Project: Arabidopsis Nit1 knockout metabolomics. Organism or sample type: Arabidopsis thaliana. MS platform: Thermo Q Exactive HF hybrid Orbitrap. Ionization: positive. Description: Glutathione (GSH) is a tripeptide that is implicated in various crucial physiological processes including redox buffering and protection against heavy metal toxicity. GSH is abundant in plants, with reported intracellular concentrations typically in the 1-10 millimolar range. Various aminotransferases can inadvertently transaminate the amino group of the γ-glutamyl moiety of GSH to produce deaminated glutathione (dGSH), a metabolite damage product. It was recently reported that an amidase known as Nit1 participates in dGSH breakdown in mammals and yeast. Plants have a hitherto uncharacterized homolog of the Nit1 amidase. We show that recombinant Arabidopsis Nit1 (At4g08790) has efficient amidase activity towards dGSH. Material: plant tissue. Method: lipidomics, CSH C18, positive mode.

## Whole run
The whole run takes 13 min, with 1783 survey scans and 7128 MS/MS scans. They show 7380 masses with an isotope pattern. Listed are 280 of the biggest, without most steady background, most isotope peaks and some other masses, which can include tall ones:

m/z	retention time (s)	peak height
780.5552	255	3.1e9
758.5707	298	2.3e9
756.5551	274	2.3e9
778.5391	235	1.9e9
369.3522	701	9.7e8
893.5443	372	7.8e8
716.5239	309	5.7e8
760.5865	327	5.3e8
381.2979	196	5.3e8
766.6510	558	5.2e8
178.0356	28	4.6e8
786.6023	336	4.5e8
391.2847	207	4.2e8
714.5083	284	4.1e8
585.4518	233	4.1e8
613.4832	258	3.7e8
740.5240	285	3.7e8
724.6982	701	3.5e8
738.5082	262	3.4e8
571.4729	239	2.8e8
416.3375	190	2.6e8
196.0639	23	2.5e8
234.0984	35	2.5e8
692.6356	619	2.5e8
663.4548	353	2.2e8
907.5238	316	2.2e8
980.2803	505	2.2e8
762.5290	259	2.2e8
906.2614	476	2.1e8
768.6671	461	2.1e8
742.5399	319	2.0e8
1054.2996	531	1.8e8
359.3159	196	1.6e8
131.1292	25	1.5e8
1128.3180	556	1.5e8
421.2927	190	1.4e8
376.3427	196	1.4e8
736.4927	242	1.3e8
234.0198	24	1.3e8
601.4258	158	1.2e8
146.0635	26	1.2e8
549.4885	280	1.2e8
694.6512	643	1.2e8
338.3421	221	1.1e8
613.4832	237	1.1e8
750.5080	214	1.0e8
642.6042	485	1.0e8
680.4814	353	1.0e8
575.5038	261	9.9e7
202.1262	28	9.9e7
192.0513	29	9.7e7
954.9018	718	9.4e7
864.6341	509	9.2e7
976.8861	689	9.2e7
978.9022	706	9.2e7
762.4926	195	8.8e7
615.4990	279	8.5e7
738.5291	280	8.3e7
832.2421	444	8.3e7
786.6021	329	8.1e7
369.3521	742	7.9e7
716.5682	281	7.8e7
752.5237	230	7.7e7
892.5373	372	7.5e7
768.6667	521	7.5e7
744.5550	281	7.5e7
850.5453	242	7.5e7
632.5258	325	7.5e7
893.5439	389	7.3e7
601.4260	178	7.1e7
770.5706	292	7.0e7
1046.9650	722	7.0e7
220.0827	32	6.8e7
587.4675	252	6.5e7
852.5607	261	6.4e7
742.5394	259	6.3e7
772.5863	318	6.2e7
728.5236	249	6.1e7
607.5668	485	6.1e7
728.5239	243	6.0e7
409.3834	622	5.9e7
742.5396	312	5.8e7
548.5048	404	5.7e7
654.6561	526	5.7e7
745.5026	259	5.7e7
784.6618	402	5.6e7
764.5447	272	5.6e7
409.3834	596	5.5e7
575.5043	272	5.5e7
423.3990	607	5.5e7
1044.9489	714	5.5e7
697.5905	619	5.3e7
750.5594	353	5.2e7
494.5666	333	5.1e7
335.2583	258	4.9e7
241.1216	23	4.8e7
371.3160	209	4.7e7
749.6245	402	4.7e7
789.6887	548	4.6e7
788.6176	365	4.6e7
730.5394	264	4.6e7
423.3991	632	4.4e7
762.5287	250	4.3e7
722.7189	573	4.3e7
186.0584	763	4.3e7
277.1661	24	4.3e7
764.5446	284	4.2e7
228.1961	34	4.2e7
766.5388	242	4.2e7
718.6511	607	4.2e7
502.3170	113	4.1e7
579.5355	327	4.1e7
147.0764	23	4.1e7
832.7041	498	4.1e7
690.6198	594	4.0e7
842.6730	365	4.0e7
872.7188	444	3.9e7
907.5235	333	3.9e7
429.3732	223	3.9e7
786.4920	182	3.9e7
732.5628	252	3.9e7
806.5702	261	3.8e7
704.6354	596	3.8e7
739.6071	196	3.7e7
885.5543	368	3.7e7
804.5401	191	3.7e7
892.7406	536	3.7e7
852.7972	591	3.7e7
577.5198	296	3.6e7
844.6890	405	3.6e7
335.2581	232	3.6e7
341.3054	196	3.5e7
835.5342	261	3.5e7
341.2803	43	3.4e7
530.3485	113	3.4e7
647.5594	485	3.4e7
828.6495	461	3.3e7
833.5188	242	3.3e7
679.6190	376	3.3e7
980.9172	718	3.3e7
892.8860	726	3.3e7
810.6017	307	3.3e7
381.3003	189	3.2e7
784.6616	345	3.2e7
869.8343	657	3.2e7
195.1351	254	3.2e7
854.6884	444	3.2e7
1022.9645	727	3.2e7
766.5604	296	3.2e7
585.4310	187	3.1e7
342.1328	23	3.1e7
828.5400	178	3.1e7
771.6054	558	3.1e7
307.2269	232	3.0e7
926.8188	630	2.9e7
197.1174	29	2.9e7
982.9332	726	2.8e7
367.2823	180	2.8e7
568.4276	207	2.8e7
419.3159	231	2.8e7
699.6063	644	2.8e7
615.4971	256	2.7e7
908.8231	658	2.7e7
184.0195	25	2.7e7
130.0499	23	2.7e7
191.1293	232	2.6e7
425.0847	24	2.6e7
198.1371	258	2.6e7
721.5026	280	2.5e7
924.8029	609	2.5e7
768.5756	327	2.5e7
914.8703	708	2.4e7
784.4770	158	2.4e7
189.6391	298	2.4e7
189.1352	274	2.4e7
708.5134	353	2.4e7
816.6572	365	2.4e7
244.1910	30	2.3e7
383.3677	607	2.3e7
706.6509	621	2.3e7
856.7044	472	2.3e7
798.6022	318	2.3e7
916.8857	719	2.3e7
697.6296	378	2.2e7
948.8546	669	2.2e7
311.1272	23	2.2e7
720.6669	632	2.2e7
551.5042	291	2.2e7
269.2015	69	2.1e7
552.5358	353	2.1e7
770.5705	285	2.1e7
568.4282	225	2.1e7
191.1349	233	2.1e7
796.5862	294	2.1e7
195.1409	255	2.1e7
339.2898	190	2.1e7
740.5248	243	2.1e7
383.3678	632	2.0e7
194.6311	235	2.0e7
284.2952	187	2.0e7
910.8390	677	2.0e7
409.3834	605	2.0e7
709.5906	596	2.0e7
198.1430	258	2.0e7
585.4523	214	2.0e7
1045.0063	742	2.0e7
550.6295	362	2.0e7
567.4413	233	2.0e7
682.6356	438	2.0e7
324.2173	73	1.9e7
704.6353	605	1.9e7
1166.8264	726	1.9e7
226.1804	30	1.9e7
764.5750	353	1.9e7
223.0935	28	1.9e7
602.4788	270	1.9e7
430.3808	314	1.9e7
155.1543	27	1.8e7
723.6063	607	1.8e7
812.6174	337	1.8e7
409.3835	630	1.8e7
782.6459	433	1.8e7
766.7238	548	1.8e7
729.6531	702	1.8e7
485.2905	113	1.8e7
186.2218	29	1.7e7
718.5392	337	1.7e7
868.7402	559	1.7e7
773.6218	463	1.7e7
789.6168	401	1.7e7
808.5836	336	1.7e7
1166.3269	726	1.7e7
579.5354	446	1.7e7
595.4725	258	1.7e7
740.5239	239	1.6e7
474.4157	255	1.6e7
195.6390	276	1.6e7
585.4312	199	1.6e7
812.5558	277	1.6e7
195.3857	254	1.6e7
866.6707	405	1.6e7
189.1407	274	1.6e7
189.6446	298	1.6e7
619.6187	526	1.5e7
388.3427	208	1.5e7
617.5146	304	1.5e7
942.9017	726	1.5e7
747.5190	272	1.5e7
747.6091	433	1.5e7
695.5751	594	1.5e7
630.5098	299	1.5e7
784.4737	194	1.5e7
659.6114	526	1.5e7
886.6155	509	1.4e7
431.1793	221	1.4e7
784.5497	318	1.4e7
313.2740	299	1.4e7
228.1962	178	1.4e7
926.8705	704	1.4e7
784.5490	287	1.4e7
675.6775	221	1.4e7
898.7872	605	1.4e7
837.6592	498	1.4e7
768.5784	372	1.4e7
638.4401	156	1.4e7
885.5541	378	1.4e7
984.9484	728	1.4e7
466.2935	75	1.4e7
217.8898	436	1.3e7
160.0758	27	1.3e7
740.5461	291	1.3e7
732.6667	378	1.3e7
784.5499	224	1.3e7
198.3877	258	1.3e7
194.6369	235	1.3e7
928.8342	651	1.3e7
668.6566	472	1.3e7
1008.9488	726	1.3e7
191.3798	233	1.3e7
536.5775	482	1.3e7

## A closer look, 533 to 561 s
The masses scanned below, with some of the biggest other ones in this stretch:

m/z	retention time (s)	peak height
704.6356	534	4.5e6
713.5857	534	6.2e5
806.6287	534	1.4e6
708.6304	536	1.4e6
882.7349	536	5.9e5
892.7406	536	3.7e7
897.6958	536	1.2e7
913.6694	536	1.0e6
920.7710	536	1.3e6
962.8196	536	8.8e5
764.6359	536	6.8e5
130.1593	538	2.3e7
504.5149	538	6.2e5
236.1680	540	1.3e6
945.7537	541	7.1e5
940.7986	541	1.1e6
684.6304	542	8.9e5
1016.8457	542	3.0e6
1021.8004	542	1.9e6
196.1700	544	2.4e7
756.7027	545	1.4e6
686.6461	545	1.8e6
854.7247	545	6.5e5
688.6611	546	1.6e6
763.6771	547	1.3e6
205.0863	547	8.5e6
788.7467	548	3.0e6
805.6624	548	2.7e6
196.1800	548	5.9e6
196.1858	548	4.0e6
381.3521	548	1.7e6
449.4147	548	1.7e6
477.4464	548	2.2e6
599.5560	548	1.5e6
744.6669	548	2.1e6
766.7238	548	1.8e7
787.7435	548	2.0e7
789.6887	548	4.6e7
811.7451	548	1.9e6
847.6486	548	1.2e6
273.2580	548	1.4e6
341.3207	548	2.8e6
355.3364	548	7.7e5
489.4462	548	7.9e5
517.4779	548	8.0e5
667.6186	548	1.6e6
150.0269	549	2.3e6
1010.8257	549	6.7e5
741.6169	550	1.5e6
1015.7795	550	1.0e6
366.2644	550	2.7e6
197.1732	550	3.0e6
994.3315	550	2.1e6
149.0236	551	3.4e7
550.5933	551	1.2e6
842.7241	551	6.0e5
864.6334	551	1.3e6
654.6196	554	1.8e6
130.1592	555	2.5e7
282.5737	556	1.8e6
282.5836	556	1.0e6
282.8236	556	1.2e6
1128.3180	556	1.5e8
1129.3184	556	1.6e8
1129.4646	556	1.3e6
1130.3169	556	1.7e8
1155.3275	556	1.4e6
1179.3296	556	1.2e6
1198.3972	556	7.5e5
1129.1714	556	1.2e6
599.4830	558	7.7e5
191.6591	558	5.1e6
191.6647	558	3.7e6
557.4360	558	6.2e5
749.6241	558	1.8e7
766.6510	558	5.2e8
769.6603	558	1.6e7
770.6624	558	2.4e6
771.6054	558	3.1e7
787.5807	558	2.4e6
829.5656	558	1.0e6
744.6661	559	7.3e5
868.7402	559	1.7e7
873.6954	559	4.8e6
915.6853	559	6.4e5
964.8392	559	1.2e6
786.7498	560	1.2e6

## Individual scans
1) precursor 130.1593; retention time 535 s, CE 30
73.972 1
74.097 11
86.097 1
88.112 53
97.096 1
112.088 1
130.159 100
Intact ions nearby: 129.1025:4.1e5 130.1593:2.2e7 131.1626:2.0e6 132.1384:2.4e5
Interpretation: The ion is C8H20N+. Confidence 1.00. Likely class: Organonitrogen compounds.
Peak formulas, by exact mass:
  74.097 = C4H12N+ loss of C4H8
  88.112 = C5H14N+ loss of C3H6
  130.159 = C8H20N+ (precursor)

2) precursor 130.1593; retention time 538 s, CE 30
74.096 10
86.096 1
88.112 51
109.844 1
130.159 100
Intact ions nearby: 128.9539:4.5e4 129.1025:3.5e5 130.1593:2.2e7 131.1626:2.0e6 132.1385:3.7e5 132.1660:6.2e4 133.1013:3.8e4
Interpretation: The ion is C8H20N+. Confidence 1.00.
Peak formulas, by exact mass:
  74.096 = C4H12N+ loss of C4H8
  88.112 = C5H14N+ loss of C3H6
  130.159 = C8H20N+ (precursor)

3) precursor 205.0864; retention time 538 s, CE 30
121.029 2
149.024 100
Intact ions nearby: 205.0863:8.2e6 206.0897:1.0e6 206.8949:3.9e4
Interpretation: The ion is C12H13O3+. Possibly formed in the source. Confidence 0.96.
Peak formulas, by exact mass:
  149.024 = C8H5O3+ loss of C4H8

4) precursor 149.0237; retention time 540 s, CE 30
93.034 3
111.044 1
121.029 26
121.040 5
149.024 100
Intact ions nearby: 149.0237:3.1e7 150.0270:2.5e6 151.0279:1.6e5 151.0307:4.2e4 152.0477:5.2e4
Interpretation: The ion is C8H5O3+. Confidence 1.00.
Peak formulas, by exact mass:
  93.034 = C6H5O+ loss of C2O2
  121.029 = C7H5O2+ loss of CO
  149.024 = C8H5O3+ (precursor)

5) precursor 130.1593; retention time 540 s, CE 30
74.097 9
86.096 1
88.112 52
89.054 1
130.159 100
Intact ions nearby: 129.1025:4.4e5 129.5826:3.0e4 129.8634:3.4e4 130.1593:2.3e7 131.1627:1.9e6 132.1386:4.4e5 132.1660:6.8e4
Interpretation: The ion is C8H20N+. Confidence 1.00. Likely class: Organonitrogen compounds.
Peak formulas, by exact mass:
  74.097 = C4H12N+ loss of C4H8
  88.112 = C5H14N+ loss of C3H6
  130.159 = C8H20N+ (precursor)

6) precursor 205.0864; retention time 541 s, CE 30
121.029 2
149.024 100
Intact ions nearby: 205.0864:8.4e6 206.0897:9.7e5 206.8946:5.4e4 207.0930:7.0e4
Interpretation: The ion is C12H13O3+. Possibly formed in the source. Confidence 0.95.
Peak formulas, by exact mass:
  149.024 = C8H5O3+ loss of C4H8

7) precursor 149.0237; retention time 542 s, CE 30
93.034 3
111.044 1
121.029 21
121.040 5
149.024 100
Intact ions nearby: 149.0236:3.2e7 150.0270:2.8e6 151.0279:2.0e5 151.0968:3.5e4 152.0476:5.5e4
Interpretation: The ion is C8H5O3+. Confidence 1.00.
Peak formulas, by exact mass:
  93.034 = C6H5O+ loss of C2O2
  121.029 = C7H5O2+ loss of CO
  149.024 = C8H5O3+ (precursor)

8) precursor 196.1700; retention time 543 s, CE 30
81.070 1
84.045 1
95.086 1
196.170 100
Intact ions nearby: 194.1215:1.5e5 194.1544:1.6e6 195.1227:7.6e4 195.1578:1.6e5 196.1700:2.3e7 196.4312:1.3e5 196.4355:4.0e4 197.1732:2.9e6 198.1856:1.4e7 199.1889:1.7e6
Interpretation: The ion is C12H22NO+. Confidence 1.00.
Peak formulas, by exact mass:
  81.070 = C6H9+
  84.045 = C4H6NO+
  95.086 = C7H11+
  196.170 = C12H22NO+ (precursor)

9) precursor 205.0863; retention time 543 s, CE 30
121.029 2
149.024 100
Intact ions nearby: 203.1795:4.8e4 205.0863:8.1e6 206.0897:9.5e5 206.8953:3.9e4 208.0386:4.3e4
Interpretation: The ion is C12H13O3+. Possibly formed in the source. Confidence 0.96.
Peak formulas, by exact mass:
  149.024 = C8H5O3+ loss of C4H8

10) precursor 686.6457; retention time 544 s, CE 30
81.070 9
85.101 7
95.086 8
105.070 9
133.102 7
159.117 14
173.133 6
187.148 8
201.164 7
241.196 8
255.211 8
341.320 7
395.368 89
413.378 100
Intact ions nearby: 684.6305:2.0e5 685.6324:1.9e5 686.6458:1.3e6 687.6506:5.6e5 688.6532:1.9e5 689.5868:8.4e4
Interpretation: Likely formula C45H80O3 ([M+NH4]+, ion C45H84NO3+). Confidence 0.98.
Peak formulas, by exact mass:
  81.070 = C6H9+
  85.101 = C6H13+
  95.086 = C7H11+
  105.070 = C8H9+
  133.102 = C10H13+
  159.117 = C12H15+
  173.133 = C13H17+
  187.148 = C14H19+
  201.164 = C15H21+
  241.196 = C18H25+
  255.211 = C19H27+
  413.378 = C29H49O+

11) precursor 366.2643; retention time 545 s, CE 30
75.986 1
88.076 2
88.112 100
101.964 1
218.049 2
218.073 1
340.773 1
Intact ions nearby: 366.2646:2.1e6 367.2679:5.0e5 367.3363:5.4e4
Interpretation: The ion is C21H36NO4+. Confidence 0.99.
Peak formulas, by exact mass:
  88.112 = C5H14N+

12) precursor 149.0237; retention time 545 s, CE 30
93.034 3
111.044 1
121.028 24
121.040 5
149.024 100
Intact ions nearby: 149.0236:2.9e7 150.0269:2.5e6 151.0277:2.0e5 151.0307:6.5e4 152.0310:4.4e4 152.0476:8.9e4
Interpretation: The ion is C8H5O3+. Confidence 1.00.
Peak formulas, by exact mass:
  93.034 = C6H5O+ loss of C2O2
  121.028 = C7H5O2+ loss of CO
  149.024 = C8H5O3+ (precursor)

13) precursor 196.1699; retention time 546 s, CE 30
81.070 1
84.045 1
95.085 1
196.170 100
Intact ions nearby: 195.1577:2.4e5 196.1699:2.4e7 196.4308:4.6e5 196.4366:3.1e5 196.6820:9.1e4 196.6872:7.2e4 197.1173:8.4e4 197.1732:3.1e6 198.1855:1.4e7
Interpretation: The ion is C12H22NO+. Confidence 1.00.
Peak formulas, by exact mass:
  81.070 = C6H9+
  84.045 = C4H6NO+
  95.085 = C7H11+
  196.170 = C12H22NO+ (precursor)

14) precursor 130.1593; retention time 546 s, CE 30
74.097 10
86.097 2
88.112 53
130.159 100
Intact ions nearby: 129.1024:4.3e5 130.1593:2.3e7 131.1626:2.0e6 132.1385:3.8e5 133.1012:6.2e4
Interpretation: The ion is C8H20N+. Confidence 1.00.
Peak formulas, by exact mass:
  74.097 = C4H12N+ loss of C4H8
  88.112 = C5H14N+ loss of C3H6
  130.159 = C8H20N+ (precursor)

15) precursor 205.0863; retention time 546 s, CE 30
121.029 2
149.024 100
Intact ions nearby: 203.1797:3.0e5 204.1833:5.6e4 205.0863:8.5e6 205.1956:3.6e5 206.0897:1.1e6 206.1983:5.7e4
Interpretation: The ion is C12H13O3+. Possibly formed in the source. Confidence 0.96.
Peak formulas, by exact mass:
  149.024 = C8H5O3+ loss of C4H8

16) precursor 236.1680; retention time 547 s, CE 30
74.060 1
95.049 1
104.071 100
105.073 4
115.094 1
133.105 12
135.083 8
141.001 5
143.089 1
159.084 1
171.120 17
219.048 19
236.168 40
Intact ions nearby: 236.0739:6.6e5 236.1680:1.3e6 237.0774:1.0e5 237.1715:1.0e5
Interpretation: Tentative formulas, best first: C11H26NO2S+, score 0.37. Fragments with one fitting formula: 104.071 C4H10NO2+.

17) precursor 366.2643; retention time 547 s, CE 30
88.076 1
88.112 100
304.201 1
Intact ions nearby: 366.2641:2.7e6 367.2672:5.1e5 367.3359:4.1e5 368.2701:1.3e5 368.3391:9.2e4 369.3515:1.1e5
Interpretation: Tentative composition C21H36NO4+. Confidence 0.81.
Peak formulas, by exact mass:
  88.112 = C5H14N+

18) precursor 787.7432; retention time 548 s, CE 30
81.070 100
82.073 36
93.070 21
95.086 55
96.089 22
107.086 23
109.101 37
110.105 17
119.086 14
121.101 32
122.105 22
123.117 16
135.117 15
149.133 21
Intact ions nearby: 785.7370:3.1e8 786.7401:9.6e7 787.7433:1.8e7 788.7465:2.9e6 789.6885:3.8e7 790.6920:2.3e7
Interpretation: Fragments with one fitting formula: 149.133 C11H17+, 119.086 C9H11+, 109.101 C8H13+, 107.086 C8H11+, 95.086 C7H11+, 93.070 C7H9+, 81.070 C6H9+.

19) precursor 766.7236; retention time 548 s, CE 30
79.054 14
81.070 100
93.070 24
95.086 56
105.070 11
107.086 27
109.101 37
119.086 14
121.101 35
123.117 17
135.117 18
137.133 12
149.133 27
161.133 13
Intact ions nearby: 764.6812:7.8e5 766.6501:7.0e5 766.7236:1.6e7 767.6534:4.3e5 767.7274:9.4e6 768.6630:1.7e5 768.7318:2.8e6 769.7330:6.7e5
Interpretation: Fragments with one fitting formula: 161.133 C12H17+, 149.133 C11H17+, 137.133 C10H17+, 119.086 C9H11+, 109.101 C8H13+, 107.086 C8H11+, 105.070 C8H9+, 95.086 C7H11+, 93.070 C7H9+, 81.070 C6H9+, 79.054 C6H7+.

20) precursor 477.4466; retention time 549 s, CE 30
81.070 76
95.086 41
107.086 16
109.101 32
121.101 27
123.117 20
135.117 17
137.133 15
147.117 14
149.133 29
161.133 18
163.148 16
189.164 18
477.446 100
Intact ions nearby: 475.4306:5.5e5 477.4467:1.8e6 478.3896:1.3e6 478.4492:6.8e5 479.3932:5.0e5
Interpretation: Tentative formulas, best first: C35H57+, score 0.89. Assuming C35H57+: assigned product ions: 189.164 C14H21+, 163.148 C12H19+, 161.133 C12H17+, 149.133 C11H17+, 147.117 C11H15+, 137.133 C10H17+, 109.101 C8H13+, 107.086 C8H11+, 95.086 C7H11+, 81.070 C6H9+.

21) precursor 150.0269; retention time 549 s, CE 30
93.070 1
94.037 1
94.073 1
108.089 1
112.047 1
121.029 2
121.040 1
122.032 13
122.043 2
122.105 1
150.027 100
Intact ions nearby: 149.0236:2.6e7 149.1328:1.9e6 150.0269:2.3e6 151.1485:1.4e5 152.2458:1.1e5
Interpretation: The ion is C8H5O3+. What was isolated is the M+1 isotope of that ion.

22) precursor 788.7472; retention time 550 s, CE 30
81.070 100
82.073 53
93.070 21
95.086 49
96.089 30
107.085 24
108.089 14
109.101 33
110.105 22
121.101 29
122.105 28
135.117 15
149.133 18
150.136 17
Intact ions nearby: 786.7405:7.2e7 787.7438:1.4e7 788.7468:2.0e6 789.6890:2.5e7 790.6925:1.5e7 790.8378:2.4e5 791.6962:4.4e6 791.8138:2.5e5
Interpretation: Fragments with one fitting formula: 149.133 C11H17+, 109.101 C8H13+, 107.085 C8H11+, 95.086 C7H11+, 93.070 C7H9+, 81.070 C6H9+.

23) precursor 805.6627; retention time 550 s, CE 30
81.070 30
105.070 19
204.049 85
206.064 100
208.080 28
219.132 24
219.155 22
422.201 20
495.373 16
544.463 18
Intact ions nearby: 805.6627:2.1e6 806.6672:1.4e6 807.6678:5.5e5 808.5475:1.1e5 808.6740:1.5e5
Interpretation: Fragments with one fitting formula: 105.070 C8H9+, 81.070 C6H9+.

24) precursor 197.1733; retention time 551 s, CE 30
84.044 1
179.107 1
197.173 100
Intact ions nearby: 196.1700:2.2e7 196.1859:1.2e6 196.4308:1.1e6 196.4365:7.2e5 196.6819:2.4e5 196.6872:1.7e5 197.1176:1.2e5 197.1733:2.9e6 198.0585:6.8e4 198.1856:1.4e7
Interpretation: The ion is C12H22NO+. What was isolated is the M+1 isotope of that ion.

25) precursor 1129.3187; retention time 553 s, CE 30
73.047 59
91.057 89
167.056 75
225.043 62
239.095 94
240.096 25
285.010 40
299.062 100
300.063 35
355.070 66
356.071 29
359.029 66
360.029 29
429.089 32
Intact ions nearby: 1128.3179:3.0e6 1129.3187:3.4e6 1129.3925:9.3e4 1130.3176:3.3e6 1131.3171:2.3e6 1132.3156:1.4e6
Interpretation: Reads as siloxane background ion. Confidence 0.95.

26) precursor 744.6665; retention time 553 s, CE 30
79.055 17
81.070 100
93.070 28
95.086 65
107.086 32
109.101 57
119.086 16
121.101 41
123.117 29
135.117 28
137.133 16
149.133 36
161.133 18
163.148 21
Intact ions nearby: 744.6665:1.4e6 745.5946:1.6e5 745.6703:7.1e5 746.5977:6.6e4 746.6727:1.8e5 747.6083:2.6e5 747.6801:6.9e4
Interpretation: Tentative composition C51H86NO2+. Confidence 0.70.
Peak formulas, by exact mass:
  79.055 = C6H7+
  81.070 = C6H9+
  93.070 = C7H9+
  95.086 = C7H11+
  107.086 = C8H11+
  109.101 = C8H13+
  119.086 = C9H11+
  137.133 = C10H17+
  149.133 = C11H17+
  161.133 = C12H17+
  163.148 = C12H19+

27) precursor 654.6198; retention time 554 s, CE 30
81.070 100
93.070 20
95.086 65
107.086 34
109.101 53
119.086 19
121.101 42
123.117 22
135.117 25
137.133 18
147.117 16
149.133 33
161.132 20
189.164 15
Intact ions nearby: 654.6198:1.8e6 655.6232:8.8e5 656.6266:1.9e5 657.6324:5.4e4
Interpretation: Likely formula C44H76O2 ([M+NH4]+, ion C44H80NO2+). Confidence 0.99.
Peak formulas, by exact mass:
  81.070 = C6H9+
  93.070 = C7H9+
  95.086 = C7H11+
  107.086 = C8H11+
  109.101 = C8H13+
  119.086 = C9H11+
  137.133 = C10H17+
  147.117 = C11H15+
  149.133 = C11H17+
  161.132 = C12H17+
  189.164 = C14H21+
Possible structures for C44H76O2 [M+NH4]+ (probability):
  0.13 CCCCCCCCCCCCCC(=O)OC1CCC2(C)C3CCC4(C)C(=CCC5(C)CCC(C)(C)CC54)C3(C)CCC2C1(C)C
  0.06 CCCCCCCCCCCCCC(=O)OC1CCC2(C)C3=C(CCC2C1(C)C)C1(C)CCC(C(C)CCC=C(C)C)C1(C)CC3
  0.05 CC(C)CCCC(C)CCCC(C)CCC(=O)OC1CCC2(C)C(CCC3(C)C2CCC2(C)C(C(C)C=CC4CC4C)CCC23)C1
  0.04 CCCCCCCCCCCCCC(=O)OCC(C)=CCCC(C)=CCCC(C)=CCCC=C(C)CCC=C(C)CCC=C(C)C
  0.03 C=C1CCC(OC(=O)CCCCCCCCCCCCC)C(C)(C)C1CCC(C)=CCCC=C(C)CCC=C(C)CCC=C(C)C
  0.69 something else

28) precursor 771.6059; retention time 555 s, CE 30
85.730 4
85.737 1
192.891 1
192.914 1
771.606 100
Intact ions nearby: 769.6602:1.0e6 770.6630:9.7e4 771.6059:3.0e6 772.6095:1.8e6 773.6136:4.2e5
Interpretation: Tentative composition C53H80NaO2+. This ion alone may not settle the call.

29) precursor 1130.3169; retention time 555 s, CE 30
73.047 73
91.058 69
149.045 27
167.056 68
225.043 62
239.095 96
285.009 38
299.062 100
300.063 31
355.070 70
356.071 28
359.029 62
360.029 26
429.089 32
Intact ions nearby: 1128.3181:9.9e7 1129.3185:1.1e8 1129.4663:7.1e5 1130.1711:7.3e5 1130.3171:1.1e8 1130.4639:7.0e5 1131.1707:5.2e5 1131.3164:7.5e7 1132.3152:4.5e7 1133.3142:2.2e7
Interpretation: Reads as siloxane background ion. Confidence 0.95.

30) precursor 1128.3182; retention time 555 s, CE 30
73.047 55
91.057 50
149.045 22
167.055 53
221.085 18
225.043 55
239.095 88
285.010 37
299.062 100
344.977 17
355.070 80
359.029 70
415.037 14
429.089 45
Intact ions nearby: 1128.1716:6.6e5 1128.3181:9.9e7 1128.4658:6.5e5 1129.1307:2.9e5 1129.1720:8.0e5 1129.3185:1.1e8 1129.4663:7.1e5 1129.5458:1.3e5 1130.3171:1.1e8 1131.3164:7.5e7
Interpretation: Reads as siloxane background ion. Confidence 0.95.

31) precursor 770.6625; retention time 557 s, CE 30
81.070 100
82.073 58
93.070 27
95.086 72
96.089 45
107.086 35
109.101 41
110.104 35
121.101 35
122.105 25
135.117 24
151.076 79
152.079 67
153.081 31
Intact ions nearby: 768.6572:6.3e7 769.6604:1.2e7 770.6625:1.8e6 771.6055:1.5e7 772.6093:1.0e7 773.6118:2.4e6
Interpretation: Fragments with one fitting formula: 151.076 C9H11O2+, 109.101 C8H13+, 107.086 C8H11+, 95.086 C7H11+, 93.070 C7H9+, 81.070 C6H9+.

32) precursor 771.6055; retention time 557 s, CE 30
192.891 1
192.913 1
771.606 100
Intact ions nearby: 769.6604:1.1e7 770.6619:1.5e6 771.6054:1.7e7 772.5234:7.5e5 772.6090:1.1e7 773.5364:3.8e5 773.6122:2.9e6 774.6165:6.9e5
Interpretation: Tentative composition C53H80NaO2+. This ion alone may not settle the call.

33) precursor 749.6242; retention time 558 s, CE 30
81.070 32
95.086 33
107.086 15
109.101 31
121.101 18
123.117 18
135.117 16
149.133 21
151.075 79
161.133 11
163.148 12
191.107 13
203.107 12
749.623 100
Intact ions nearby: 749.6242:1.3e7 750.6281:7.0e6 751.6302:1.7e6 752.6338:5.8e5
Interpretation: Tentative composition C53H81O2+. Confidence 0.76. Likely class: Prenol lipids.
Peak formulas, by exact mass:
  81.070 = C6H9+
  95.086 = C7H11+
  107.086 = C8H11+
  109.101 = C8H13+
  149.133 = C11H17+
  151.075 = C9H11O2+
  161.133 = C12H17+
  163.148 = C12H19+
  191.107 = C12H15O2+
  203.107 = C13H15O2+
  749.623 = C53H81O2+ (precursor)
Possible structures for C53H80O2 [M+H]+ (probability):
  0.23 Plastoquinone, CC(C)=CCCC(C)=CCCC(C)=CCCC(C)=CCCC(C)=CCCC(C)=CCCC(C)=CCCC(C)=CCCC(C)=CCC1=CC(=O)C(C)=C(C)C1=O
  0.04 CC(C)=CCCC(C)=CCCC(C)=CCCC(C)=CCCC(C)=CCCC=C(C)CCC(C)=CCCC(C)=CCCC(C)=CCC1=CC(=O)C(C)=C(C)C1=O
  0.73 something else

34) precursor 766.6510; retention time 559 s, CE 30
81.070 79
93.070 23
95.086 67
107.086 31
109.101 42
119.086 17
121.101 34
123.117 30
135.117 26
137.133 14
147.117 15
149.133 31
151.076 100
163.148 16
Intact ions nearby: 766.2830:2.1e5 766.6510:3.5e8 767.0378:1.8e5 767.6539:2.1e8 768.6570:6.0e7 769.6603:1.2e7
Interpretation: Comes out with scan 28, and together they fit one molecule, C53H80O2, as [M+Na]+ there and [M+NH4]+ here. Tentatively Plastoquinone, CC(C)=CCCC(C)=CCCC(C)=CCCC(C)=CCCC(C)=CCCC(C)=CCCC(C)=CCCC(C)=CCCC(C)=CCC1=CC(=O)C(C)=C(C)C1=O (C53H80O2, [M+NH4]+). Confidence 0.67.
Peak formulas, by exact mass:
  81.070 = C6H9+
  93.070 = C7H9+
  95.086 = C7H11+
  107.086 = C8H11+
  109.101 = C8H13+
  119.086 = C9H11+
  137.133 = C10H17+
  147.117 = C11H15+
  149.133 = C11H17+
  151.076 = C9H11O2+
  163.148 = C12H19+
Possible structures for C53H80O2 [M+NH4]+ (probability):
  0.67 Plastoquinone, CC(C)=CCCC(C)=CCCC(C)=CCCC(C)=CCCC(C)=CCCC(C)=CCCC(C)=CCCC(C)=CCCC(C)=CCC1=CC(=O)C(C)=C(C)C1=O
  0.33 something else

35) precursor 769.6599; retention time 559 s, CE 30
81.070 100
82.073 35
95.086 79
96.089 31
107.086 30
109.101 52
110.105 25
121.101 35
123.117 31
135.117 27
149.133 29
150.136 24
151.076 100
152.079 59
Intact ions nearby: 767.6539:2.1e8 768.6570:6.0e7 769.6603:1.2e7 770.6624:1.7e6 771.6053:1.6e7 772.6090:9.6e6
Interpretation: Fragments with one fitting formula: 151.076 C9H11O2+, 149.133 C11H17+, 109.101 C8H13+, 107.086 C8H11+, 95.086 C7H11+, 81.070 C6H9+.

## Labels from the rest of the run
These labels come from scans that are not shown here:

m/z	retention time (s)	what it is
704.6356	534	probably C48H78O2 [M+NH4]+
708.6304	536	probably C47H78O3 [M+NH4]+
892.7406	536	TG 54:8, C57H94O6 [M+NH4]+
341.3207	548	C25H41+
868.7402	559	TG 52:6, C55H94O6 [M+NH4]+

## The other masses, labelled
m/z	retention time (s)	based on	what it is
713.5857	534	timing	probably [M+Na]+ of the molecule that gives 708.6304 (C47H78O3)
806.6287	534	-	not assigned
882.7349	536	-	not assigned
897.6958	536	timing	probably [M+Na]+ of the molecule that gives 892.7406 (TG 54:8)
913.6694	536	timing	probably [M+K]+ of the molecule that gives 892.7406 (TG 54:8)
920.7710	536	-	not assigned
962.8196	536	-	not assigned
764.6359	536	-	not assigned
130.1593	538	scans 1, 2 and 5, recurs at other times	C8H20N+ (perhaps background, or a peak's tail)
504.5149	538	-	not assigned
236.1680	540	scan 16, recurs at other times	not assigned (perhaps background, or a peak's tail)
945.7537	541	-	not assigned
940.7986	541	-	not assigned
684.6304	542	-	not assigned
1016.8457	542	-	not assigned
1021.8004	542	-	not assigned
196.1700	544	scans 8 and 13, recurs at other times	C12H22NO+ (perhaps background, or a peak's tail)
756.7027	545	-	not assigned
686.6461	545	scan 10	probably C45H80O3 [M+NH4]+
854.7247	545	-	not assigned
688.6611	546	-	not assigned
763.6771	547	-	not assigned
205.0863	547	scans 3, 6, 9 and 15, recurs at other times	C12H13O3+ (perhaps background, or a peak's tail)
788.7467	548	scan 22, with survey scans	probably an isotope peak of 784.7347
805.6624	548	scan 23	not assigned
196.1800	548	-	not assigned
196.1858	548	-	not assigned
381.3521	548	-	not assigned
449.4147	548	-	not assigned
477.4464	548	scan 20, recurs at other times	not assigned (perhaps background, or a peak's tail)
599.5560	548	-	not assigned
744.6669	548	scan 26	tentatively C51H86NO2+
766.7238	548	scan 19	not assigned
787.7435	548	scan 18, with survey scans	probably an isotope peak of 784.7347
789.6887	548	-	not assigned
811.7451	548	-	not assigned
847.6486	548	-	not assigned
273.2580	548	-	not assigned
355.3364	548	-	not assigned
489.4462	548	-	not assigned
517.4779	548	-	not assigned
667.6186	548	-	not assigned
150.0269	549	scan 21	perhaps an isotope peak of C8H5O3+
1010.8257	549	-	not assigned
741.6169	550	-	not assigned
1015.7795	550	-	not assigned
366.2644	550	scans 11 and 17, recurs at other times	C21H36NO4+ (perhaps background, or a peak's tail)
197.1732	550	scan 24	perhaps an isotope peak of C12H22NO+
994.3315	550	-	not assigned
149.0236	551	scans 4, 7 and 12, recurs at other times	C8H5O3+ (perhaps background, or a peak's tail)
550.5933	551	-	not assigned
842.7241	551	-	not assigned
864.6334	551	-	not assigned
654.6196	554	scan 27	probably C44H76O2 [M+NH4]+
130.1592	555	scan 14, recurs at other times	C8H20N+ (perhaps background, or a peak's tail)
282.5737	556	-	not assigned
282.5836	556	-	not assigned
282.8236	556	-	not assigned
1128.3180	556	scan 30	probably a siloxane background ion
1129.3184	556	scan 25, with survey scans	probably an isotope peak of 1128.3180
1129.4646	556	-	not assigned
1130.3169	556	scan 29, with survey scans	probably an isotope peak of 1128.3180
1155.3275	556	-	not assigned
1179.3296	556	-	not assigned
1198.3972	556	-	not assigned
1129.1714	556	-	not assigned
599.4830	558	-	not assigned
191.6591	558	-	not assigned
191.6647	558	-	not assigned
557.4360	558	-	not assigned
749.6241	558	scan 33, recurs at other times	tentatively C53H81O2+ (perhaps background, or a peak's tail)
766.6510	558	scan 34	tentatively Plastoquinone, C53H80O2 [M+NH4]+
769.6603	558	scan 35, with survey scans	probably an isotope peak of 766.6510
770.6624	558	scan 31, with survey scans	probably an isotope peak of 766.6510
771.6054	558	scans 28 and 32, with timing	probably [M+Na]+ of the molecule that gives 766.6510 (tentatively Plastoquinone)
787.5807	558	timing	probably [M+K]+ of the molecule that gives 766.6510 (tentatively Plastoquinone)
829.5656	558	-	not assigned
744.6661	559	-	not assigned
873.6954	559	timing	probably [M+Na]+ of the molecule that gives 868.7402 (TG 52:6)
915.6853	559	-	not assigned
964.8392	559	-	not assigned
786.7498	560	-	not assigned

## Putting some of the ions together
- At 536 s, 3 masses probably come from one molecule, TG 54:8 (C57H94O6): 892.7406 [M+NH4]+, 897.6958 [M+Na]+ and 913.6694 [M+K]+.
- At 536 s, 2 masses probably come from one molecule, C47H78O3: 708.6304 [M+NH4]+ and 713.5857 [M+Na]+.
- At 558 s, 3 masses probably come from one molecule, tentatively Plastoquinone (C53H80O2): 766.6510 [M+NH4]+, 771.6054 [M+Na]+ and 787.5807 [M+K]+.
- At 559 s, 2 masses probably come from one molecule, TG 52:6 (C55H94O6): 868.7402 [M+NH4]+ and 873.6954 [M+Na]+.